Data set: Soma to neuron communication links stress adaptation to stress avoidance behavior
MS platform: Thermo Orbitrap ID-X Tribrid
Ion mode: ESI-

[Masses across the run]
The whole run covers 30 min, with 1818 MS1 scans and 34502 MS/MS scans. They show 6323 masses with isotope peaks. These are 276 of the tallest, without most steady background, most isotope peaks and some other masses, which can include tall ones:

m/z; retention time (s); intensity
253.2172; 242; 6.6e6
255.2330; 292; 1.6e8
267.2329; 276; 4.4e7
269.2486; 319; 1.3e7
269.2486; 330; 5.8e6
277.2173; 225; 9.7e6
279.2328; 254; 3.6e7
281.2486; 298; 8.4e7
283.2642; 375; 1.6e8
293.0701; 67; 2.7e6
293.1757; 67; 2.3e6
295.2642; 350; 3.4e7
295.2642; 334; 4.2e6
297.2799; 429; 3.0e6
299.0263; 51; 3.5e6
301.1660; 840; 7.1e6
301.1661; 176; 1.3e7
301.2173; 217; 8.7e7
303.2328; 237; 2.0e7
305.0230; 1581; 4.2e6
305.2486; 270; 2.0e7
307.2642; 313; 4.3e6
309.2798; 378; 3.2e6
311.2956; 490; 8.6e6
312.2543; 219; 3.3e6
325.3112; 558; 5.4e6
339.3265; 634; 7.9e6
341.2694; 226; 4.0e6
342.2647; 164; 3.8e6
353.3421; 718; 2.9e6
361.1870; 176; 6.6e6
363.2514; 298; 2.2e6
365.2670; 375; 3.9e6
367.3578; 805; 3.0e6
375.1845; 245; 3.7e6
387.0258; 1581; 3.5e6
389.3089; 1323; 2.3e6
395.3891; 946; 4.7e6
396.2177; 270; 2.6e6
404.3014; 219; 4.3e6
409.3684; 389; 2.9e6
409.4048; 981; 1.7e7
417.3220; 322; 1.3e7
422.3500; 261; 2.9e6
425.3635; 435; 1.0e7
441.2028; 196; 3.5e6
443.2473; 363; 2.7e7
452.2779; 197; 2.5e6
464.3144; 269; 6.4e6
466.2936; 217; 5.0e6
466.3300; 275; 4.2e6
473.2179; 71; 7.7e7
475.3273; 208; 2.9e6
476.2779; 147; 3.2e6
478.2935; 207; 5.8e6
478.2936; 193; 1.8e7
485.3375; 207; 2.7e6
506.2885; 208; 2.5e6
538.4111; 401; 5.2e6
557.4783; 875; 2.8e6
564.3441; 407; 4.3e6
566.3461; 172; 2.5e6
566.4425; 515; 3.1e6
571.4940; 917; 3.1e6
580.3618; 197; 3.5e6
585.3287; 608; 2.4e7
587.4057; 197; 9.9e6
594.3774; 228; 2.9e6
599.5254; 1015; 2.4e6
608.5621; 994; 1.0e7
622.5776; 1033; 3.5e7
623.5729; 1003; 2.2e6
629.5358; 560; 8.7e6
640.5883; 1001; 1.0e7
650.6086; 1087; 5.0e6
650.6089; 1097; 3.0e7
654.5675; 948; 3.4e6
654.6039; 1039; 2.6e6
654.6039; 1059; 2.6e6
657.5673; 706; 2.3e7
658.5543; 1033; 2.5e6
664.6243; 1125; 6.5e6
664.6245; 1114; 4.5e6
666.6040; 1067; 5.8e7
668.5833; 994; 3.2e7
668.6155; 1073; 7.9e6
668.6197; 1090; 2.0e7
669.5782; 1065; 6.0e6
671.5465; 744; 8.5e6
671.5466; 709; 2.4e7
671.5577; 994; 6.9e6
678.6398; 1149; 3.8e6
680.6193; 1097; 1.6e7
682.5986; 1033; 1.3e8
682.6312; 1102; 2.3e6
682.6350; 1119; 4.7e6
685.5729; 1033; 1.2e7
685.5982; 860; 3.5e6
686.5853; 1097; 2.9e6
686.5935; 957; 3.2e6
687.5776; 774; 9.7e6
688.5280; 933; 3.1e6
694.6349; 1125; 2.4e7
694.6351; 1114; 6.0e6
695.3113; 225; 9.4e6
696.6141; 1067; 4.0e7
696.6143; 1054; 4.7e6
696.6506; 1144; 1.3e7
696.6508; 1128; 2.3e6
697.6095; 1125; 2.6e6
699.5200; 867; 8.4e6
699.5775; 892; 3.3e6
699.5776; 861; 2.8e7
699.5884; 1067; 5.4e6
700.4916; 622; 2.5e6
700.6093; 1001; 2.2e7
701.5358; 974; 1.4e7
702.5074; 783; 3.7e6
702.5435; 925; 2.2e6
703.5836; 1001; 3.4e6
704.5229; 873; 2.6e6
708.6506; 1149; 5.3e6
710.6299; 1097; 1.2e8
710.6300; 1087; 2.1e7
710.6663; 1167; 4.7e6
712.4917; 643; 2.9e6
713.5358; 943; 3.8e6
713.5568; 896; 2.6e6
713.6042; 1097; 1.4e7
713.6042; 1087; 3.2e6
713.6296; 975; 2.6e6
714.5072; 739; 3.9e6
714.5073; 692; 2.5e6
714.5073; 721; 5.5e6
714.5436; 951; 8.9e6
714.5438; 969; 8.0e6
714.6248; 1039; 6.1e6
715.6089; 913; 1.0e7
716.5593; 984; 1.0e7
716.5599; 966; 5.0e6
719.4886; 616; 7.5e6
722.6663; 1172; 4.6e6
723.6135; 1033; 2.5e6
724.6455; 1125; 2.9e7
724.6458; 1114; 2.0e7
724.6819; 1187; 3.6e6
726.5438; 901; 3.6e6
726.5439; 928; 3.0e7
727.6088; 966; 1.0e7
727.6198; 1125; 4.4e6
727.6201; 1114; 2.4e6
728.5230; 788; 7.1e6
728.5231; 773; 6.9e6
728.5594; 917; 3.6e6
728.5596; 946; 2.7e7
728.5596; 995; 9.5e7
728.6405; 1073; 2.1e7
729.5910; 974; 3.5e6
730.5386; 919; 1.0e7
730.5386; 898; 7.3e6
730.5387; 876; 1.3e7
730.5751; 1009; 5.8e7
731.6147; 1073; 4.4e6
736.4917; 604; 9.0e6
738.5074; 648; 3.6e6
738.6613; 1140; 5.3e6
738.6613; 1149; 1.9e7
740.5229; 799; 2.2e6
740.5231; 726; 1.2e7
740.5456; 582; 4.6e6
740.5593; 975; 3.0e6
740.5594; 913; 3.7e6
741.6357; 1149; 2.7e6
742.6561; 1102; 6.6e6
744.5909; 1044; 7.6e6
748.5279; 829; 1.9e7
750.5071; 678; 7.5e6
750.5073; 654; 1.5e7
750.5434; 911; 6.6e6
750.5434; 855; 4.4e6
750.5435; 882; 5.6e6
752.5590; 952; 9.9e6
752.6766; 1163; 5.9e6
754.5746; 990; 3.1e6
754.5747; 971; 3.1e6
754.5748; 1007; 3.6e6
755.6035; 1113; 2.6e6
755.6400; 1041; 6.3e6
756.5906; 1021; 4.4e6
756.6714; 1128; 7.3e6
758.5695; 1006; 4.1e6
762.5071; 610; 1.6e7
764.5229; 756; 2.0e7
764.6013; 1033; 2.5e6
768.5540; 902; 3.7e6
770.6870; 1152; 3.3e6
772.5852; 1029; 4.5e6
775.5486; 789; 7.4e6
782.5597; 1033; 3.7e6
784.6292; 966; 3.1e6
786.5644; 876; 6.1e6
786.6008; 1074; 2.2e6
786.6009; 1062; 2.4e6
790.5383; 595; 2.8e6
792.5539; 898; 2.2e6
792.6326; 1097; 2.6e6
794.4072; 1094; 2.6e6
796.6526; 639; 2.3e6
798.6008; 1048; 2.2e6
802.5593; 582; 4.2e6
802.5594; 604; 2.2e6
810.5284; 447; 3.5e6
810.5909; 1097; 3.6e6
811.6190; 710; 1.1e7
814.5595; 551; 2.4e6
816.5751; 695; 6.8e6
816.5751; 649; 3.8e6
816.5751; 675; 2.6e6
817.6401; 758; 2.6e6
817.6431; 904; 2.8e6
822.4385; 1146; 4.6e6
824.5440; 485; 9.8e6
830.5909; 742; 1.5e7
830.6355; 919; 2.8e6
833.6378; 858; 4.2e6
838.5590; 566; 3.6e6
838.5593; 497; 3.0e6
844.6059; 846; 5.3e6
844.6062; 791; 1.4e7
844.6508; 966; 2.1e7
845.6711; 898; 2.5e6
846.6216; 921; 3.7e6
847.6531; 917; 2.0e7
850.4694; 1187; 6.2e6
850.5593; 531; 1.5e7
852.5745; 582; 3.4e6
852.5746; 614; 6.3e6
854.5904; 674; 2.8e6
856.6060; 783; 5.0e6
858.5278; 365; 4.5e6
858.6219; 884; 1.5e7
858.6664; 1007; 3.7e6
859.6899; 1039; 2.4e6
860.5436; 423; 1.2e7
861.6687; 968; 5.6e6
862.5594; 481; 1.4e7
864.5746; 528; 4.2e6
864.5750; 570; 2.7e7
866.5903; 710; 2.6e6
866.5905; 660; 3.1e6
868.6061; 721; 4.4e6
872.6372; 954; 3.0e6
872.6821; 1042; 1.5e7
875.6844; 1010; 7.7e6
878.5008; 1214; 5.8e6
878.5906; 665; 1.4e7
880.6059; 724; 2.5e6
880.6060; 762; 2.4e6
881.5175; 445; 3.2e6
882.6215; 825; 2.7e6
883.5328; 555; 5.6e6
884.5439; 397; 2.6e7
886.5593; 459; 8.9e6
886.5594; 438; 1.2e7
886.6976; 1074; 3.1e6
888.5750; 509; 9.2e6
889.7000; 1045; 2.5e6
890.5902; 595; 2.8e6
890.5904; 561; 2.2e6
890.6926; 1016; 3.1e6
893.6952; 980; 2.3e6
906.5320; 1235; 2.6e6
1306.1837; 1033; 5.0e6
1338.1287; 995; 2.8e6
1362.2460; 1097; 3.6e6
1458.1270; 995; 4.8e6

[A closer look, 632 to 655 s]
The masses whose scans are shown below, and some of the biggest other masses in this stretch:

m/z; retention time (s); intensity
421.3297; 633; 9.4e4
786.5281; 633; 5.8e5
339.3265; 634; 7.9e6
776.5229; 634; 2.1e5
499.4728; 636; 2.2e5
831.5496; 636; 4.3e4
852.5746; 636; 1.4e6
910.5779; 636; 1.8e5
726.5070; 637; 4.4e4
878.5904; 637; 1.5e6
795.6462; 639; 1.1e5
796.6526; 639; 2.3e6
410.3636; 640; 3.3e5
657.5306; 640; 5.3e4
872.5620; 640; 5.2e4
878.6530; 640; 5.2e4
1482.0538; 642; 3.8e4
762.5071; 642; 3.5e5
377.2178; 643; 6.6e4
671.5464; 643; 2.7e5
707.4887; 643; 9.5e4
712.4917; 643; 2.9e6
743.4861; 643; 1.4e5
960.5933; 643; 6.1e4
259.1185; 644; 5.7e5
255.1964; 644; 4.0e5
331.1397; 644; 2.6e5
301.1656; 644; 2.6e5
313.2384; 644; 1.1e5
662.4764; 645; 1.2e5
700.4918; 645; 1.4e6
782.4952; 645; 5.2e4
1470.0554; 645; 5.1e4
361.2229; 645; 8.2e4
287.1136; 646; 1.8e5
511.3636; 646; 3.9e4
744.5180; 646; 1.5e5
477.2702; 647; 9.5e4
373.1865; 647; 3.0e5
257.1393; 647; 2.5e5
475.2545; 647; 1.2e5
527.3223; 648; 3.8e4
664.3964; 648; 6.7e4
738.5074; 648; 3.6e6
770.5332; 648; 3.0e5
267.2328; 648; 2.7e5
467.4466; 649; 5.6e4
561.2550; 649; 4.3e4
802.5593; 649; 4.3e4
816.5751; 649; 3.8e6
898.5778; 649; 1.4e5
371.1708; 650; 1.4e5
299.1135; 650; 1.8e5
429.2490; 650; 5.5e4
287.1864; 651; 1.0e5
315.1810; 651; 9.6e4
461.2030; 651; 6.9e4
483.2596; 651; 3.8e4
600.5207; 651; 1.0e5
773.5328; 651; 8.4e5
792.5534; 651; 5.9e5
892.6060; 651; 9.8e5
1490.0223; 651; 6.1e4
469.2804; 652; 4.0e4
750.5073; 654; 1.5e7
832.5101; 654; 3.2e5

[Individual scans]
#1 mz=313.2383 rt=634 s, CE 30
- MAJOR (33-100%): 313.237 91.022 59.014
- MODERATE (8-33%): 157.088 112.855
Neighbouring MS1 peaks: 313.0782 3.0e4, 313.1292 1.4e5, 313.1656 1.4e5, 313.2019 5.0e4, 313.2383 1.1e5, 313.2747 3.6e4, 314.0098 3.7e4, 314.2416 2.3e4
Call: Ion formula C18H33O4-; adduct and structure open. Confidence 0.91.
Assigned peaks:
  m/z 59.014 C2H3O2-
  m/z 313.237 precursor

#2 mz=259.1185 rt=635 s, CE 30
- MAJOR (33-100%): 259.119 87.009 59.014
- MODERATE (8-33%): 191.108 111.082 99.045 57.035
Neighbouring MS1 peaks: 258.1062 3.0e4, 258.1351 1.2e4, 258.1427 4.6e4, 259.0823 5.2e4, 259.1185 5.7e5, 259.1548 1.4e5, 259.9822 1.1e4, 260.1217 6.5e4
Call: Ion formula C12H19O6-; adduct and structure open. Confidence 1.00.
Assigned peaks:
  m/z 57.035 C3H5O-
  m/z 59.014 C2H3O2-
  m/z 87.009 C3H3O3-
  m/z 99.045 C5H7O2-
  m/z 111.082 C7H11O-
  m/z 259.119 precursor

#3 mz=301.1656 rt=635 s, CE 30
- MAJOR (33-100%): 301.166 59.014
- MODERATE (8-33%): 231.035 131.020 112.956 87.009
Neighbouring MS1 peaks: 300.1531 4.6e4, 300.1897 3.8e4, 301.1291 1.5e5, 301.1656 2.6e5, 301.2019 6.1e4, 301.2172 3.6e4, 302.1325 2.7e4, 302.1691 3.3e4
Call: Ion formula C15H25O6-; adduct and structure open. Confidence 0.93.
Assigned peaks:
  m/z 59.014 C2H3O2-
  m/z 87.009 C3H3O3-
  m/z 301.166 precursor

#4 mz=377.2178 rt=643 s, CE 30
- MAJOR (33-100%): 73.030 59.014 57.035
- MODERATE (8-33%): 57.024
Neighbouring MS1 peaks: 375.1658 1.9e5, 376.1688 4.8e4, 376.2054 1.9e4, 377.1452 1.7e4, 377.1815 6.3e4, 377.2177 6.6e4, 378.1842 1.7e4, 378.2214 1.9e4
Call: Ion formula C18H33O8-; adduct and structure open. Confidence 0.98.
Assigned peaks:
  m/z 57.035 C3H5O-
  m/z 59.014 C2H3O2-
  m/z 73.030 C3H5O2-

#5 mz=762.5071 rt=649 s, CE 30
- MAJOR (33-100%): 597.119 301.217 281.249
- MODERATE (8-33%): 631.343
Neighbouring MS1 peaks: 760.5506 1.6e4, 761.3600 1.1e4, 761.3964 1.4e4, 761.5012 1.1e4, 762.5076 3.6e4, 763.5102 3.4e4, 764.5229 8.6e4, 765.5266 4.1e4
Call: [M-H]- of PE 38:6, C43H74NO8P. Confidence 0.92.
Assigned peaks:
  m/z 281.249 C18H33O2-
  m/z 301.217 C20H29O2-

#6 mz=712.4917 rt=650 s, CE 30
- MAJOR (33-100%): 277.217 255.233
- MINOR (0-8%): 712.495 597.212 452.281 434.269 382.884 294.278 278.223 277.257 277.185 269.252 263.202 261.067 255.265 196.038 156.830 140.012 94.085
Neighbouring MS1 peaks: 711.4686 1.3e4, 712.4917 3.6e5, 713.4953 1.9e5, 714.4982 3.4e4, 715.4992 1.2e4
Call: Fragments are those of a phosphatidylethanolamine. Mass fits PE 16:0_18:3, C39H72NO8P, as [M-H]-. Chain lengths come from the fragments; sn-positions and double-bond positions are open.
Assigned peaks:
  m/z 140.012 C2H7NO4P-
  m/z 255.233 C16H31O2-
  m/z 263.202 C17H27O2-
  m/z 277.217 C18H29O2-
  m/z 712.495 precursor

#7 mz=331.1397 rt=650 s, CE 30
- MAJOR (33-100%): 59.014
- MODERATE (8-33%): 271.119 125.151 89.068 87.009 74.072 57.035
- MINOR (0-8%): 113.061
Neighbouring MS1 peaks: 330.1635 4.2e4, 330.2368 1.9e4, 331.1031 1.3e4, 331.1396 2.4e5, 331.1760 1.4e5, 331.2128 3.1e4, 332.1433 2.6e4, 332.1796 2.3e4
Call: Ion formula C15H23O8-; adduct and structure open. Confidence 0.99.
Assigned peaks:
  m/z 57.035 C3H5O-
  m/z 59.014 C2H3O2-
  m/z 87.009 C3H3O3-
  m/z 113.061 C6H9O2-
  m/z 271.119 C13H19O6-

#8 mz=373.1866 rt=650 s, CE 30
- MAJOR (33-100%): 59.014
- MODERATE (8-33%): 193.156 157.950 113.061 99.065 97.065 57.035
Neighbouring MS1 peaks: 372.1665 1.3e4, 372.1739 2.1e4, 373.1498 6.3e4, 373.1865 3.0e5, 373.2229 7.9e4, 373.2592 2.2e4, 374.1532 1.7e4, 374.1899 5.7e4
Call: Ion formula C18H29O8-; adduct and structure open. Confidence 0.98.
Assigned peaks:
  m/z 57.035 C3H5O-
  m/z 59.014 C2H3O2-
  m/z 97.065 C6H9O-
  m/z 113.061 C6H9O2-

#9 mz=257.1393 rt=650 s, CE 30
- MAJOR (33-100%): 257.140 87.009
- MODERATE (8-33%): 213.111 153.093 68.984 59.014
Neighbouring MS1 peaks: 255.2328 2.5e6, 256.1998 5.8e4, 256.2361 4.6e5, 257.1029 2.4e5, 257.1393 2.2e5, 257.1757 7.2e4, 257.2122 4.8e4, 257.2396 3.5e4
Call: Ion formula C13H21O5-; adduct and structure open. Confidence 0.94.
Assigned peaks:
  m/z 59.014 C2H3O2-
  m/z 87.009 C3H3O3-
  m/z 153.093 C9H13O2-
  m/z 257.140 precursor

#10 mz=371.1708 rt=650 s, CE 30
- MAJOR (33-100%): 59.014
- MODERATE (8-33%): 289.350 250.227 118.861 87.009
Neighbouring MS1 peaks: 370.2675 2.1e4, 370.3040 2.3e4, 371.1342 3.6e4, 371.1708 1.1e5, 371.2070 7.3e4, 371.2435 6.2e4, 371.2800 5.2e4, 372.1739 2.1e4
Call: Ion formula C18H27O8-; adduct and structure open. Confidence 0.95.
Assigned peaks:
  m/z 59.014 C2H3O2-
  m/z 87.009 C3H3O3-

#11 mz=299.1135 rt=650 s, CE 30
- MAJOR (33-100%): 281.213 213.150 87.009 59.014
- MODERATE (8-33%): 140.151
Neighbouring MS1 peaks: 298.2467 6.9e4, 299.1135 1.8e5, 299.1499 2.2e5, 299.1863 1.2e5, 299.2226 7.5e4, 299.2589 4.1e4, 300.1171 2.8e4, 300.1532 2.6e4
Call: Ion formula C14H19O7-; adduct and structure open. Confidence 0.90.
Assigned peaks:
  m/z 59.014 C2H3O2-
  m/z 87.009 C3H3O3-

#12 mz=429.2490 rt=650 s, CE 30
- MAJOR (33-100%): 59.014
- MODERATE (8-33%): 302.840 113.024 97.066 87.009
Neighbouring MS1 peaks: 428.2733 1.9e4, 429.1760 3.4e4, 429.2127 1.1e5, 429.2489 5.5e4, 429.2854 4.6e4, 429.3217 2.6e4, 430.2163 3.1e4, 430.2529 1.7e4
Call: Ion formula C22H37O8-; adduct and structure open. Confidence 0.92.
Assigned peaks:
  m/z 59.014 C2H3O2-
  m/z 87.009 C3H3O3-
  m/z 97.066 C6H9O-
  m/z 113.024 C5H5O3-

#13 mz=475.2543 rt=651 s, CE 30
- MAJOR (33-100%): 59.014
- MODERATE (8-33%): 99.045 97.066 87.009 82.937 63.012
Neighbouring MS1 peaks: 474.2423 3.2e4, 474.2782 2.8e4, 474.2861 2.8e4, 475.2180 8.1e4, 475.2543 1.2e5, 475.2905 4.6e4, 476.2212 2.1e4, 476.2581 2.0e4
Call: Ion formula C23H39O10-; adduct and structure open. A better scan would help confirm this. Confidence 0.94. The spectrum may be mixed.
Assigned peaks:
  m/z 59.014 C2H3O2-
  m/z 87.009 C3H3O3-
  m/z 97.066 C6H9O-
  m/z 99.045 C5H7O2-

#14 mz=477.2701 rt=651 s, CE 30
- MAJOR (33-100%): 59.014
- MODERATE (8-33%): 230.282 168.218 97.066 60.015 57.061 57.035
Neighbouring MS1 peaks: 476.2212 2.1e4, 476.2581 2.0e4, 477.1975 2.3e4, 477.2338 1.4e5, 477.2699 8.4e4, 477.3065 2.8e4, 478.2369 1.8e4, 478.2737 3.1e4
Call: Tentative composition C23H41O10-. This ion alone may not settle the call. Confidence 0.65. The spectrum may be mixed.
Assigned peaks:
  m/z 57.035 C3H5O-
  m/z 59.014 C2H3O2-
  m/z 97.066 C6H9O-

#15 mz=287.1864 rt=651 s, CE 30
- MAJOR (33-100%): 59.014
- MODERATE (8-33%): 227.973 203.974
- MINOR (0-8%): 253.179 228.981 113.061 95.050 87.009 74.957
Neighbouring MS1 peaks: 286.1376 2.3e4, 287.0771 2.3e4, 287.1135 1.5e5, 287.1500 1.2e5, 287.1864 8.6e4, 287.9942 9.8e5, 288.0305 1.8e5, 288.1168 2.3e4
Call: Tentative composition C15H27O5-. This ion alone may not settle the call. Confidence 0.53. The spectrum may be mixed.
Assigned peaks:
  m/z 59.014 C2H3O2-
  m/z 87.009 C3H3O3-
  m/z 113.061 C6H9O2-

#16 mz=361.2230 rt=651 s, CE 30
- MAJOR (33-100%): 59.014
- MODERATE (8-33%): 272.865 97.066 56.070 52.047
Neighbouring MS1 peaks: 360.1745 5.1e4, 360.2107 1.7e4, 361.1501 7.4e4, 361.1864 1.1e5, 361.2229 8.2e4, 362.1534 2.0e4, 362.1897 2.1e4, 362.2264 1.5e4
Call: Ion formula C18H33O7-; adduct and structure open. Confidence 0.97.
Assigned peaks:
  m/z 59.014 C2H3O2-
  m/z 97.066 C6H9O-

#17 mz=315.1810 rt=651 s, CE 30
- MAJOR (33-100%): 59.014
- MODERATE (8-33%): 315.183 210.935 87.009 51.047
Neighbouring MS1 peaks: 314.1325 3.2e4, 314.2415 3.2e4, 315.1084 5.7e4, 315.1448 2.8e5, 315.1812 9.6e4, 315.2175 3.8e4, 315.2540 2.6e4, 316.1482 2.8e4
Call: Ion formula C16H27O6-; adduct and structure open. Confidence 0.92.
Assigned peaks:
  m/z 59.014 C2H3O2-
  m/z 87.009 C3H3O3-
  m/z 315.183 precursor

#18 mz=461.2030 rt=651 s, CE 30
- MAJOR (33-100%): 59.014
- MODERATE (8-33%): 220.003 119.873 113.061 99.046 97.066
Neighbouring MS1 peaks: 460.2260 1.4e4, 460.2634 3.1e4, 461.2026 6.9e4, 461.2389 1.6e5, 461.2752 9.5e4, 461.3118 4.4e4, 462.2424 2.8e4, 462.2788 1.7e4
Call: Ion formula C21H33O11-; adduct and structure open. Confidence 0.99.
Assigned peaks:
  m/z 59.014 C2H3O2-
  m/z 97.066 C6H9O-
  m/z 99.046 C5H7O2-
  m/z 113.061 C6H9O2-

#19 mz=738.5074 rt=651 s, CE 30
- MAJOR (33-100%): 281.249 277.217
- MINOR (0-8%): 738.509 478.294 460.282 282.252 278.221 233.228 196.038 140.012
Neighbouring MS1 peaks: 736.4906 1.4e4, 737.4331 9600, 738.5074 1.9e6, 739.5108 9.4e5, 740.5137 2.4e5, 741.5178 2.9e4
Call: [M-H]- of PE 18:1_18:3, C41H74NO8P (rule-based lipid annotation). Chain lengths come from the fragments; sn-positions and double-bond positions are open.
Assigned peaks:
  m/z 140.012 C2H7NO4P-
  m/z 277.217 C18H29O2-
  m/z 281.249 C18H33O2-
  m/z 478.294 C23H45NO7P-
  m/z 738.509 precursor

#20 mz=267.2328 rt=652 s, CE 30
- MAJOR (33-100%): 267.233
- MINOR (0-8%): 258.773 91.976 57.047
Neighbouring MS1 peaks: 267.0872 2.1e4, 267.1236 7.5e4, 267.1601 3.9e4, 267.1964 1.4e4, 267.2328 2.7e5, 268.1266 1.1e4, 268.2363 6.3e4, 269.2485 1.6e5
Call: Ion formula C17H31O2-; adduct and structure open. May be an in-source fragment.

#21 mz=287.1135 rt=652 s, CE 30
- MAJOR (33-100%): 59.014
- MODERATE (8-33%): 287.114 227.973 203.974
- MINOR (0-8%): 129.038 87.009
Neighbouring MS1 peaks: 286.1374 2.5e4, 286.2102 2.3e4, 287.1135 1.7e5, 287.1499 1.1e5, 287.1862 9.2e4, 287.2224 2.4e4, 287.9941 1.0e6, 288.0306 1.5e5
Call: Tentative composition C13H19O7-. Confidence 0.56. The spectrum may be mixed.
Assigned peaks:
  m/z 59.014 C2H3O2-
  m/z 87.009 C3H3O3-
  m/z 287.114 precursor

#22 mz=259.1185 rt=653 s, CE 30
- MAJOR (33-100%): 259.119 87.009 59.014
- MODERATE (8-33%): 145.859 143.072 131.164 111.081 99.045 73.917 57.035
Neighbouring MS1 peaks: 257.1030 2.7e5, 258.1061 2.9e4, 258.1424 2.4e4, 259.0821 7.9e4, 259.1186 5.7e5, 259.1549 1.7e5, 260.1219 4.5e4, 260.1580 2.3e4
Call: Ion formula C12H19O6-; adduct and structure open. Confidence 1.00.
Assigned peaks:
  m/z 57.035 C3H5O-
  m/z 59.014 C2H3O2-
  m/z 87.009 C3H3O3-
  m/z 99.045 C5H7O2-
  m/z 111.081 C7H11O-
  m/z 259.119 precursor

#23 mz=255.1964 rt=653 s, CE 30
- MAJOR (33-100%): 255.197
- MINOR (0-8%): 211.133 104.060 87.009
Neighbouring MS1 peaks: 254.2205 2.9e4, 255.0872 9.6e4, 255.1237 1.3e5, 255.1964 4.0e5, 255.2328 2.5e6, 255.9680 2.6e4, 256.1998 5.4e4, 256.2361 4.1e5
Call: Ion formula C15H27O3-; adduct and structure open. Confidence 0.96.
Assigned peaks:
  m/z 87.009 C3H3O3-
  m/z 211.133 C12H19O3-
  m/z 255.197 precursor

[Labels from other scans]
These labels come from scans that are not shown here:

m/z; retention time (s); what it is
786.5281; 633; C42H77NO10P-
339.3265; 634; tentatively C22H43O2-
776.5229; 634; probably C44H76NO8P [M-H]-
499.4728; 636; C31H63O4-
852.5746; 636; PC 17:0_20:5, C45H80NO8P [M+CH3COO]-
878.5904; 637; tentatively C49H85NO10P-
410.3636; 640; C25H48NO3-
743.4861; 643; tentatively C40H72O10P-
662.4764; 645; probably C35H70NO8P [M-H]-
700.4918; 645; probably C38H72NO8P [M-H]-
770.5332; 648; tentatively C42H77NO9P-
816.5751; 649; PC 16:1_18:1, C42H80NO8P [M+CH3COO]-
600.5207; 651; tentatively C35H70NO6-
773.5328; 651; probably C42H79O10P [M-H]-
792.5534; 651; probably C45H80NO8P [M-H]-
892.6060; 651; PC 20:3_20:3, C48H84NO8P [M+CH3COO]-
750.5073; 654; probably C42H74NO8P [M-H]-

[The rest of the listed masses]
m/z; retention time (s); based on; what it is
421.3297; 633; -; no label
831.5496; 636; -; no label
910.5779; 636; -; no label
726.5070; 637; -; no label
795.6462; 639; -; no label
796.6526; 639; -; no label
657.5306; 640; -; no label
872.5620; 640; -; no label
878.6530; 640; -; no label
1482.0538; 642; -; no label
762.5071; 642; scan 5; PE 38:6, C43H74NO8P [M-H]-
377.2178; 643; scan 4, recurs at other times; C18H33O8- (perhaps background, or a peak's tail)
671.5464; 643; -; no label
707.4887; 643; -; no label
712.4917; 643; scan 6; PE 16:0_18:3, C39H72NO8P [M-H]-
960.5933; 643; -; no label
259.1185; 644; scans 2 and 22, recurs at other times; C12H19O6- (perhaps background, or a peak's tail)
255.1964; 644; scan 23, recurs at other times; C15H27O3- (perhaps background, or a peak's tail)
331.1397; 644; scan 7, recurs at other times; C15H23O8- (perhaps background, or a peak's tail)
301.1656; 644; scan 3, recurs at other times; C15H25O6- (perhaps background, or a peak's tail)
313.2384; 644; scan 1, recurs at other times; C18H33O4- (perhaps background, or a peak's tail)
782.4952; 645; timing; probably [M-H+CH3COONa]- of the molecule that gives 700.4918 (C38H72NO8P)
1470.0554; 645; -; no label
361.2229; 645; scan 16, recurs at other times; C18H33O7- (perhaps background, or a peak's tail)
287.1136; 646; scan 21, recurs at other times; tentatively C13H19O7- (the spectrum may be mixed) (perhaps background, or a peak's tail)
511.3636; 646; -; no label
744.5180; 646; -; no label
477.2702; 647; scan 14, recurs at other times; tentatively C23H41O10- (the spectrum may be mixed) (perhaps background, or a peak's tail)
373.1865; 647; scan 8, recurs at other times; C18H29O8- (perhaps background, or a peak's tail)
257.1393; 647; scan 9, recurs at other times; C13H21O5- (perhaps background, or a peak's tail)
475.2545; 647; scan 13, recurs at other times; probably C23H39O10- (the spectrum may be mixed) (perhaps background, or a peak's tail)
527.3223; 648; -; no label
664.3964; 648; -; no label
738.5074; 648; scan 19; PE 18:1_18:3, C41H74NO8P [M-H]-
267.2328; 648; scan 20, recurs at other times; probably C17H31O2- (perhaps background, or a peak's tail)
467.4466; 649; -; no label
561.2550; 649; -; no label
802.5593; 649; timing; probably [M+HCOO]- of the molecule that gives 816.5751 (PC 16:1_18:1)
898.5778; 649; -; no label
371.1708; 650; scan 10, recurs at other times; C18H27O8- (perhaps background, or a peak's tail)
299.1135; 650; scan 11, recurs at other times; C14H19O7- (perhaps background, or a peak's tail)
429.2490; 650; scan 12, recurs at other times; C22H37O8- (perhaps background, or a peak's tail)
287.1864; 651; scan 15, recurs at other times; tentatively C15H27O5- (the spectrum may be mixed) (perhaps background, or a peak's tail)
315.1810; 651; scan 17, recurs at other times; C16H27O6- (perhaps background, or a peak's tail)
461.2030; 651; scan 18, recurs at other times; C21H33O11- (perhaps background, or a peak's tail)
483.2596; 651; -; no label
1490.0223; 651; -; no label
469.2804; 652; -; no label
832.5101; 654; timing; probably [M-H+CH3COONa]- of the molecule that gives 750.5073 (C42H74NO8P)

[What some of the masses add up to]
- At 645 s, 2 masses probably come from one molecule, C38H72NO8P: 700.4918 [M-H]- and 782.4952 [M-H+CH3COONa]-.
- At 649 s, 2 masses probably come from one molecule, PC 16:1_18:1 (C42H80NO8P): 816.5751 [M+CH3COO]- and 802.5593 [M+HCOO]-.
- At 654 s, 2 masses probably come from one molecule, C42H74NO8P: 750.5073 [M-H]- and 832.5101 [M-H+CH3COONa]-.